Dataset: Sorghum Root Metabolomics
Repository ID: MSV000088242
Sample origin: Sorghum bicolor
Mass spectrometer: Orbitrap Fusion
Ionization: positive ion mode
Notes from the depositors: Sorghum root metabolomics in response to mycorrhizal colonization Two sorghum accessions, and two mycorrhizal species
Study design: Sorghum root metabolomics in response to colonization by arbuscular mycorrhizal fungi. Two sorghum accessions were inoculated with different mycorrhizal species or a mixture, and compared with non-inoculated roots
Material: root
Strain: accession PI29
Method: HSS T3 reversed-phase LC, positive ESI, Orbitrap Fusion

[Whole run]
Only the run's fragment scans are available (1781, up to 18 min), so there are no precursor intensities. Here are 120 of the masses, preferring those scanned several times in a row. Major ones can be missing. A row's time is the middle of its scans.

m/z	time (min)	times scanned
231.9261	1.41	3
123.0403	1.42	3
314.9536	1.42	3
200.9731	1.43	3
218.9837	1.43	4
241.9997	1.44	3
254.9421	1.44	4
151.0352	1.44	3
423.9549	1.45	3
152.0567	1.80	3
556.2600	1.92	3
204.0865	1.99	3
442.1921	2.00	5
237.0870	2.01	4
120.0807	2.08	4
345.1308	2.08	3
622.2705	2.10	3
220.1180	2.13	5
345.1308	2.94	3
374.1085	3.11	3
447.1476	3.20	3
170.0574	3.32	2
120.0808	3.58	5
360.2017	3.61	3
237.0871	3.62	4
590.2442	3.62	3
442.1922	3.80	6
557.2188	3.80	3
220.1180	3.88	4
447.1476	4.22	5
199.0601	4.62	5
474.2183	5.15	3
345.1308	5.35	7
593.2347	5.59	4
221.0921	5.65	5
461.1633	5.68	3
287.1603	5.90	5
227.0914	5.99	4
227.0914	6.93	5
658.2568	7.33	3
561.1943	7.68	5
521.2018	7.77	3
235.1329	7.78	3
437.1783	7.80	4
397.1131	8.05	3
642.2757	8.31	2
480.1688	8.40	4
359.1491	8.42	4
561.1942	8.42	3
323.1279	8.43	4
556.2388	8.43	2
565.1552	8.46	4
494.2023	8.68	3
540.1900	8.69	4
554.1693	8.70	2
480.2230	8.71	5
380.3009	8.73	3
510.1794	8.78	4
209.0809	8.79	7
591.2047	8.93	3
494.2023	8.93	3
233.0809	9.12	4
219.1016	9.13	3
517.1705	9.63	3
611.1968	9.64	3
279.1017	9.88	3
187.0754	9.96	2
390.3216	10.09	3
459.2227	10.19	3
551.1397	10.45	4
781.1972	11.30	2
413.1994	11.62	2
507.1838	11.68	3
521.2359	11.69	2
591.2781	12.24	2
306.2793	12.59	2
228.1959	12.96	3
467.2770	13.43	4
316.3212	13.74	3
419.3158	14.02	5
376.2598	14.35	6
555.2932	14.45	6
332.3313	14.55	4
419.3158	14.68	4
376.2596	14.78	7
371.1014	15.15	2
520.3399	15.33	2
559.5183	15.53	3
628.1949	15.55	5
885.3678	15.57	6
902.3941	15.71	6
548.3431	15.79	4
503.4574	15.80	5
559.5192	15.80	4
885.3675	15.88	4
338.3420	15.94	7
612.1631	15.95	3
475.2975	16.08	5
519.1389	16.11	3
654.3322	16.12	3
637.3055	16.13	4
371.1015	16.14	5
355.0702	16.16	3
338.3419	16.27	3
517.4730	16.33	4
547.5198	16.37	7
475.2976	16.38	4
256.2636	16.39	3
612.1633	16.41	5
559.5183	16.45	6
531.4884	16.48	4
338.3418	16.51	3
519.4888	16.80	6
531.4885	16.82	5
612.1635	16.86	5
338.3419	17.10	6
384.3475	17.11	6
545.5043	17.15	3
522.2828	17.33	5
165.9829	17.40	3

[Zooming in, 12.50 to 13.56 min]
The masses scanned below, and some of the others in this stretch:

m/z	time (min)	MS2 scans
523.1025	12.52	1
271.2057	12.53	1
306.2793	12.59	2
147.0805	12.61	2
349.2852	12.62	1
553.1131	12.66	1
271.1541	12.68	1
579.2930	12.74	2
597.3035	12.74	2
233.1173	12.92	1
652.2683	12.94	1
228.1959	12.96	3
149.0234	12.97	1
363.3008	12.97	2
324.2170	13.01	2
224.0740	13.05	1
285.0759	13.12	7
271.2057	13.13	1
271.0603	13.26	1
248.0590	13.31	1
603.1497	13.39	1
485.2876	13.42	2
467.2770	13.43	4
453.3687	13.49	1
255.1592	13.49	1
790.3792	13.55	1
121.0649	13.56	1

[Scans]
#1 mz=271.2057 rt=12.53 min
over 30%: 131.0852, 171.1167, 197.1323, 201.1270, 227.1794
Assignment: C19H27O+; most likely C19H26O as [M+H]+. No structure assigned.
Peak assignments: 131.0852 C10H11+ (loss of C9H16O); 171.1167 C13H15+ (loss of C6H12O); 197.1323 C15H17+ (loss of C4H10O); 201.1270 C14H17O+ (loss of C5H10); 227.1794 C17H23+ (loss of C2H4O)

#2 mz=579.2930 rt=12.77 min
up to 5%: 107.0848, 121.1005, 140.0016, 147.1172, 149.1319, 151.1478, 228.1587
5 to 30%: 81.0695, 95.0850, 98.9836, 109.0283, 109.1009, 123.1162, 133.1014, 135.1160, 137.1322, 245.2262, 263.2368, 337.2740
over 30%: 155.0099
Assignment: Best ion formula, uncertain: C27H48O11P+.
Peak assignments: 81.0695 C6H9+; 95.0850 C7H11+; 98.9836 H4O4P+; 107.0848 C8H11+; 109.0283 C6H5O2+; 109.1009 C8H13+; 123.1162 C9H15+; 133.1014 C10H13+; 135.1160 C10H15+; 137.1322 C10H17+; 149.1319 C11H17+; 151.1478 C11H19+; 155.0099 C3H8O5P+; 245.2262 C18H29+; 263.2368 C18H31O+

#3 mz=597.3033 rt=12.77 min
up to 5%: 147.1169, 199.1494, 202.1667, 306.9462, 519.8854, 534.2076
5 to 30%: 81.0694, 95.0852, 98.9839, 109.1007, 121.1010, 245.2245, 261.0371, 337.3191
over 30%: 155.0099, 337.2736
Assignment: Ion formula C27H50O12P+; adduct and structure open.

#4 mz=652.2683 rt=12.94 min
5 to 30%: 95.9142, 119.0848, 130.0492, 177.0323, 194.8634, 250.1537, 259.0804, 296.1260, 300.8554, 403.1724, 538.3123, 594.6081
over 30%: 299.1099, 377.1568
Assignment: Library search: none. Formula: undetermined. By mass alone: 130.0492 C5H8NO3+, 119.0848 C9H11+.

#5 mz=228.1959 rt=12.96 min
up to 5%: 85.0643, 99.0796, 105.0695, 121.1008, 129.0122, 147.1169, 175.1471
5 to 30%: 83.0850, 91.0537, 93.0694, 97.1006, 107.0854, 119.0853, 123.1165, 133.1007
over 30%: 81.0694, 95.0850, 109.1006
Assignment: Ion formula C13H26NO2+; adduct and structure open.
Peak assignments: 81.0694 C6H9+ (loss of C7H17NO2); 83.0850 C6H11+ (loss of C7H15NO2); 91.0537 C7H7+; 93.0694 C7H9+; 95.0850 C7H11+ (loss of C6H15NO2); 97.1006 C7H13+ (loss of C6H13NO2); 107.0854 C8H11+; 109.1006 C8H13+ (loss of C5H13NO2); 119.0853 C9H11+; 123.1165 C9H15+ (loss of C4H11NO2); 133.1007 C10H13+

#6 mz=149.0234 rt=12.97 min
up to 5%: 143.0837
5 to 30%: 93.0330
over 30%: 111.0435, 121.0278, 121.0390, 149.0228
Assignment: Ion formula C8H5O3+; adduct and structure open.

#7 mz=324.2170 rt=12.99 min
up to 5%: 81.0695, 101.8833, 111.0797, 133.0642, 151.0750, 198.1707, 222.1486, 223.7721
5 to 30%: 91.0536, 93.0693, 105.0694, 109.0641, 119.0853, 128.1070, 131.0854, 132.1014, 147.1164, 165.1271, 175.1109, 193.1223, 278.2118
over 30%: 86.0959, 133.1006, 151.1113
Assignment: Level 3: C18H29NO4 | [M+H]+ | JA-L-Ile or isomer | CCC=CCC1C(=O)CCC1CC(=O)NC(C(=O)O)C(C)CC.
Peak assignments: 81.0695 C6H9+; 86.0959 C5H12N+; 91.0536 C7H7+; 93.0693 C7H9+; 105.0694 C8H9+; 109.0641 C7H9O+; 111.0797 C7H11O+; 119.0853 C9H11+; 128.1070 C7H14NO+ (loss of C11H16O3); 131.0854 C10H11+ (loss of C8H19NO4); 132.1014 C6H14NO2+ (loss of C12H16O2); 133.1006 C10H13+ (loss of C8H17NO4); 147.1164 C11H15+ (loss of C7H15NO4); 151.1113 C10H15O+ (loss of C8H15NO3); 165.1271 C11H17O+ (loss of C7H13NO3); 175.1109 C12H15O+ (loss of C6H15NO3); 193.1223 C12H17O2+ (loss of C6H13NO2); 222.1486 C13H20NO2+ (loss of C5H10O2)

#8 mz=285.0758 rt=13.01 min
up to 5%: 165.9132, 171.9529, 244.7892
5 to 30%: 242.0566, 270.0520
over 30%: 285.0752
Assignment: [M+H]+ of C16H12O5; a weak lead is Genkwanin, COc1cc(O)c2c(=O)cc(-c3ccc(O)cc3)oc2c1 or something close to it.
Structure candidates, most likely first: 36% Genkwanin, COc1cc(O)c2c(=O)cc(-c3ccc(O)cc3)oc2c1 as [M+H]+; 8% 2-(3-hydroxy-4-methoxyphenyl)chromenylium-5,7-diol, COc1ccc(-c2ccc3c(O)cc(O)cc3[o+]2)cc1O as [M]+; 6% Obtusifolin, COc1c(O)c(C)cc2c1C(=O)c1c(O)cccc1C2=O as [M+H]+; 4% Acacetin, COc1ccc(-c2cc(=O)c3c(O)cc(O)cc3o2)cc1 as [M+H]+; 46% none of these
Peak assignments: 242.0566 C14H10O4+•; 270.0520 C15H10O5+•; 285.0752 precursor

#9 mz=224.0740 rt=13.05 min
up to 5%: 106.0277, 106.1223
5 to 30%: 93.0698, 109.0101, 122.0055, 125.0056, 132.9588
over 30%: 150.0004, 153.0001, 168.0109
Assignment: C11H14NO2S+; most likely C11H13NO2S as [M+H]+. No structure assigned.
Structure candidates for C11H13NO2S [M+H]+, most likely first: 22% 2-butyl-1-oxo-1,2-benzothiazol-3-one, CCCCN1C(=O)c2ccccc2S1=O; 5% 2-tert-butyl-1-oxo-1,2-benzothiazol-3-one, CC(C)(C)N1C(=O)c2ccccc2S1=O; 73% none of these
Peak assignments: 93.0698 C7H9+ (loss of C4H5NO2S); 106.0277 C6H4NO+ (loss of C5H10OS); 109.0101 C6H5S+ (loss of C5H9NO2); 122.0055 C6H4NS+ (loss of C5H10O2); 125.0056 C6H5OS+ (loss of C5H9NO); 150.0004 C7H4NOS+ (loss of C4H10O); 153.0001 C7H5O2S+ (loss of C4H9N); 168.0109 C7H6NO2S+ (loss of C4H8)

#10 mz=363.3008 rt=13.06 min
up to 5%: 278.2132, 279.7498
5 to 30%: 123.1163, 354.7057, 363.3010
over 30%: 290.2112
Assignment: C22H39N2O2+; most likely C22H38N2O2 as [M+H]+. No structure assigned.
Structure candidates for C22H38N2O2 [M+H]+, most likely first: 37% CCOC(=O)C(CCN(CC)CC)(CCN(CC)CC)c1ccccc1; 63% none of these
Peak assignments: 123.1163 C9H15+; 290.2112 C18H28NO2+ (loss of C4H11N); 363.3010 precursor

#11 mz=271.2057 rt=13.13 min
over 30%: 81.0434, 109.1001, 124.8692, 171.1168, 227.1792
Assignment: C19H27O+; most likely C19H26O as [M+H]+. No structure assigned.
Peak assignments: 109.1001 C8H13+ (loss of C11H14O); 171.1168 C13H15+ (loss of C6H12O); 227.1792 C17H23+ (loss of C2H4O)

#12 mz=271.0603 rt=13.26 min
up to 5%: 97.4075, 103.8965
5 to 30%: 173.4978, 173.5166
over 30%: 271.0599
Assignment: Ion formula C15H11O5+; adduct and structure open. A better scan would help confirm this.

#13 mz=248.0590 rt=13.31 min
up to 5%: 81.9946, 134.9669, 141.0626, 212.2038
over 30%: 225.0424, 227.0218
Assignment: Reads as siloxane background ion. A better scan would help confirm this.

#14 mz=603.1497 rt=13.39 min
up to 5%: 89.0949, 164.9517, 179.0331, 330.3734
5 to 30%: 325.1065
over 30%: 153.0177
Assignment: Best ion formula, uncertain: C32H27O12+.
Peak assignments: 89.0949 C5H13O+; 153.0177 C7H5O4+; 179.0331 C9H7O4+; 325.1065 C19H17O5+

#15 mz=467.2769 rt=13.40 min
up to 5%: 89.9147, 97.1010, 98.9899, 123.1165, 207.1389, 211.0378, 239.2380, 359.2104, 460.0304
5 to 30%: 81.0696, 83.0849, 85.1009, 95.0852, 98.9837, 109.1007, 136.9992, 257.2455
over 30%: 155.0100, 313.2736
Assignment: Best ion formula, uncertain: C22H44O8P+.
Peak assignments: 81.0696 C6H9+; 83.0849 C6H11+; 85.1009 C6H13+; 95.0852 C7H11+; 97.1010 C7H13+; 98.9837 H4O4P+; 109.1007 C8H13+; 123.1165 C9H15+; 136.9992 C3H6O4P+; 155.0100 C3H8O5P+

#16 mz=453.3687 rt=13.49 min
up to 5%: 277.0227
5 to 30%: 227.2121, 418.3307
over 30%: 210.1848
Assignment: Best ion formula, uncertain: C26H49N2O4+. A better scan would help confirm this.
Peak assignments: 210.1848 C13H24NO+; 418.3307 C26H44NO3+ (loss of H2O + NH3)

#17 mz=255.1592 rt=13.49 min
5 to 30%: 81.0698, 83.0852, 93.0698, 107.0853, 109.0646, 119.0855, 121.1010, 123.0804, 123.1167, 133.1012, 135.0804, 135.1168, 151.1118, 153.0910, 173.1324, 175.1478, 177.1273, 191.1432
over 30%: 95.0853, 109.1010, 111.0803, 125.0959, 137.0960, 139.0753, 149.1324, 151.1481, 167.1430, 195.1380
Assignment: Ion formula C14H23O4+; adduct and structure open.
Peak assignments: 81.0698 C6H9+ (loss of C8H14O4); 83.0852 C6H11+ (loss of C8H12O4); 93.0698 C7H9+ (loss of C7H14O4); 95.0853 C7H11+ (loss of C7H12O4); 107.0853 C8H11+ (loss of C6H12O4); 109.0646 C7H9O+ (loss of C7H14O3); 109.1010 C8H13+ (loss of C6H10O4); 111.0803 C7H11O+ (loss of C7H12O3); 119.0855 C9H11+ (loss of C5H12O4); 121.1010 C9H13+ (loss of C5H10O4); 123.0804 C8H11O+ (loss of C6H12O3); 123.1167 C9H15+ (loss of C5H8O4); 125.0959 C8H13O+ (loss of C6H10O3); 133.1012 C10H13+ (loss of C4H10O4); 135.0804 C9H11O+ (loss of C5H12O3); 135.1168 C10H15+ (loss of C4H8O4); 137.0960 C9H13O+ (loss of C5H10O3); 139.0753 C8H11O2+ (loss of C6H12O2); 149.1324 C11H17+ (loss of C3H6O4); 151.1118 C10H15O+ (loss of C4H8O3); 151.1481 C11H19+ (loss of C3H4O4); 153.0910 C9H13O2+ (loss of C5H10O2); 167.1430 C11H19O+ (loss of C3H4O3); 173.1324 C13H17+; 175.1478 C13H19+ (loss of CH4O4); 177.1273 C12H17O+ (loss of C2H6O3); 191.1432 C13H19O+ (loss of CH2O2 + H2O); 195.1380 C12H19O2+ (loss of C2H4O2)

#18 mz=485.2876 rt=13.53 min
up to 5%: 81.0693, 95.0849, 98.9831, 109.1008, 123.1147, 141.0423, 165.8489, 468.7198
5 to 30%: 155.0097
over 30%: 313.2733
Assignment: Tentatively the lipid LPG 16:0 (C22H45O9P, [M+H]+).
Peak assignments: 155.0097 C3H8O5P+; 313.2733 C19H37O3+ (loss of C3H9O6P)

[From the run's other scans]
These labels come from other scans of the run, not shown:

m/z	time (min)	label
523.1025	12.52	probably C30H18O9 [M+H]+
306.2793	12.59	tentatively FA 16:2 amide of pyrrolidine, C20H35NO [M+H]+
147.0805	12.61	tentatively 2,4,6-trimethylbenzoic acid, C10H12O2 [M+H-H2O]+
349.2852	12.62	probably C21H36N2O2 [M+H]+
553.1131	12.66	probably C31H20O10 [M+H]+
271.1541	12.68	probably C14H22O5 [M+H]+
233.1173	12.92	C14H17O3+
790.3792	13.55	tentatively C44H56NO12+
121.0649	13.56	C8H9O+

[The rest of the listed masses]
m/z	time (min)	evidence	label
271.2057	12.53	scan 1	probably C19H26O [M+H]+
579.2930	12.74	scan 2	tentatively C27H48O11P+
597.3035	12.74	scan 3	probably C27H50O12P+
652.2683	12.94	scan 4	not assigned
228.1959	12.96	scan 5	C13H26NO2+
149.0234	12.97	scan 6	probably C8H5O3+
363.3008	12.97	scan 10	probably C22H38N2O2 [M+H]+
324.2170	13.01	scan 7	tentatively JA-L-Ile or an isomer, C18H29NO4 [M+H]+
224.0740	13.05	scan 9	probably C11H13NO2S [M+H]+
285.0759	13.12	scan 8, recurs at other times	tentatively Genkwanin or an isomer, C16H12O5 [M+H]+ (perhaps background, or a peak's tail)
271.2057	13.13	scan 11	probably C19H26O [M+H]+
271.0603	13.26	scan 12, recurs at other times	probably C15H11O5+ (perhaps background, or a peak's tail)
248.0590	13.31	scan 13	probably a siloxane background ion
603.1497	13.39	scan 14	tentatively C32H27O12+
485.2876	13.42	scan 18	tentatively LPG 16:0, C22H45O9P [M+H]+
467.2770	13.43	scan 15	tentatively C22H44O8P+
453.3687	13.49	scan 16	tentatively C26H49N2O4+
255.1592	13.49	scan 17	C14H23O4+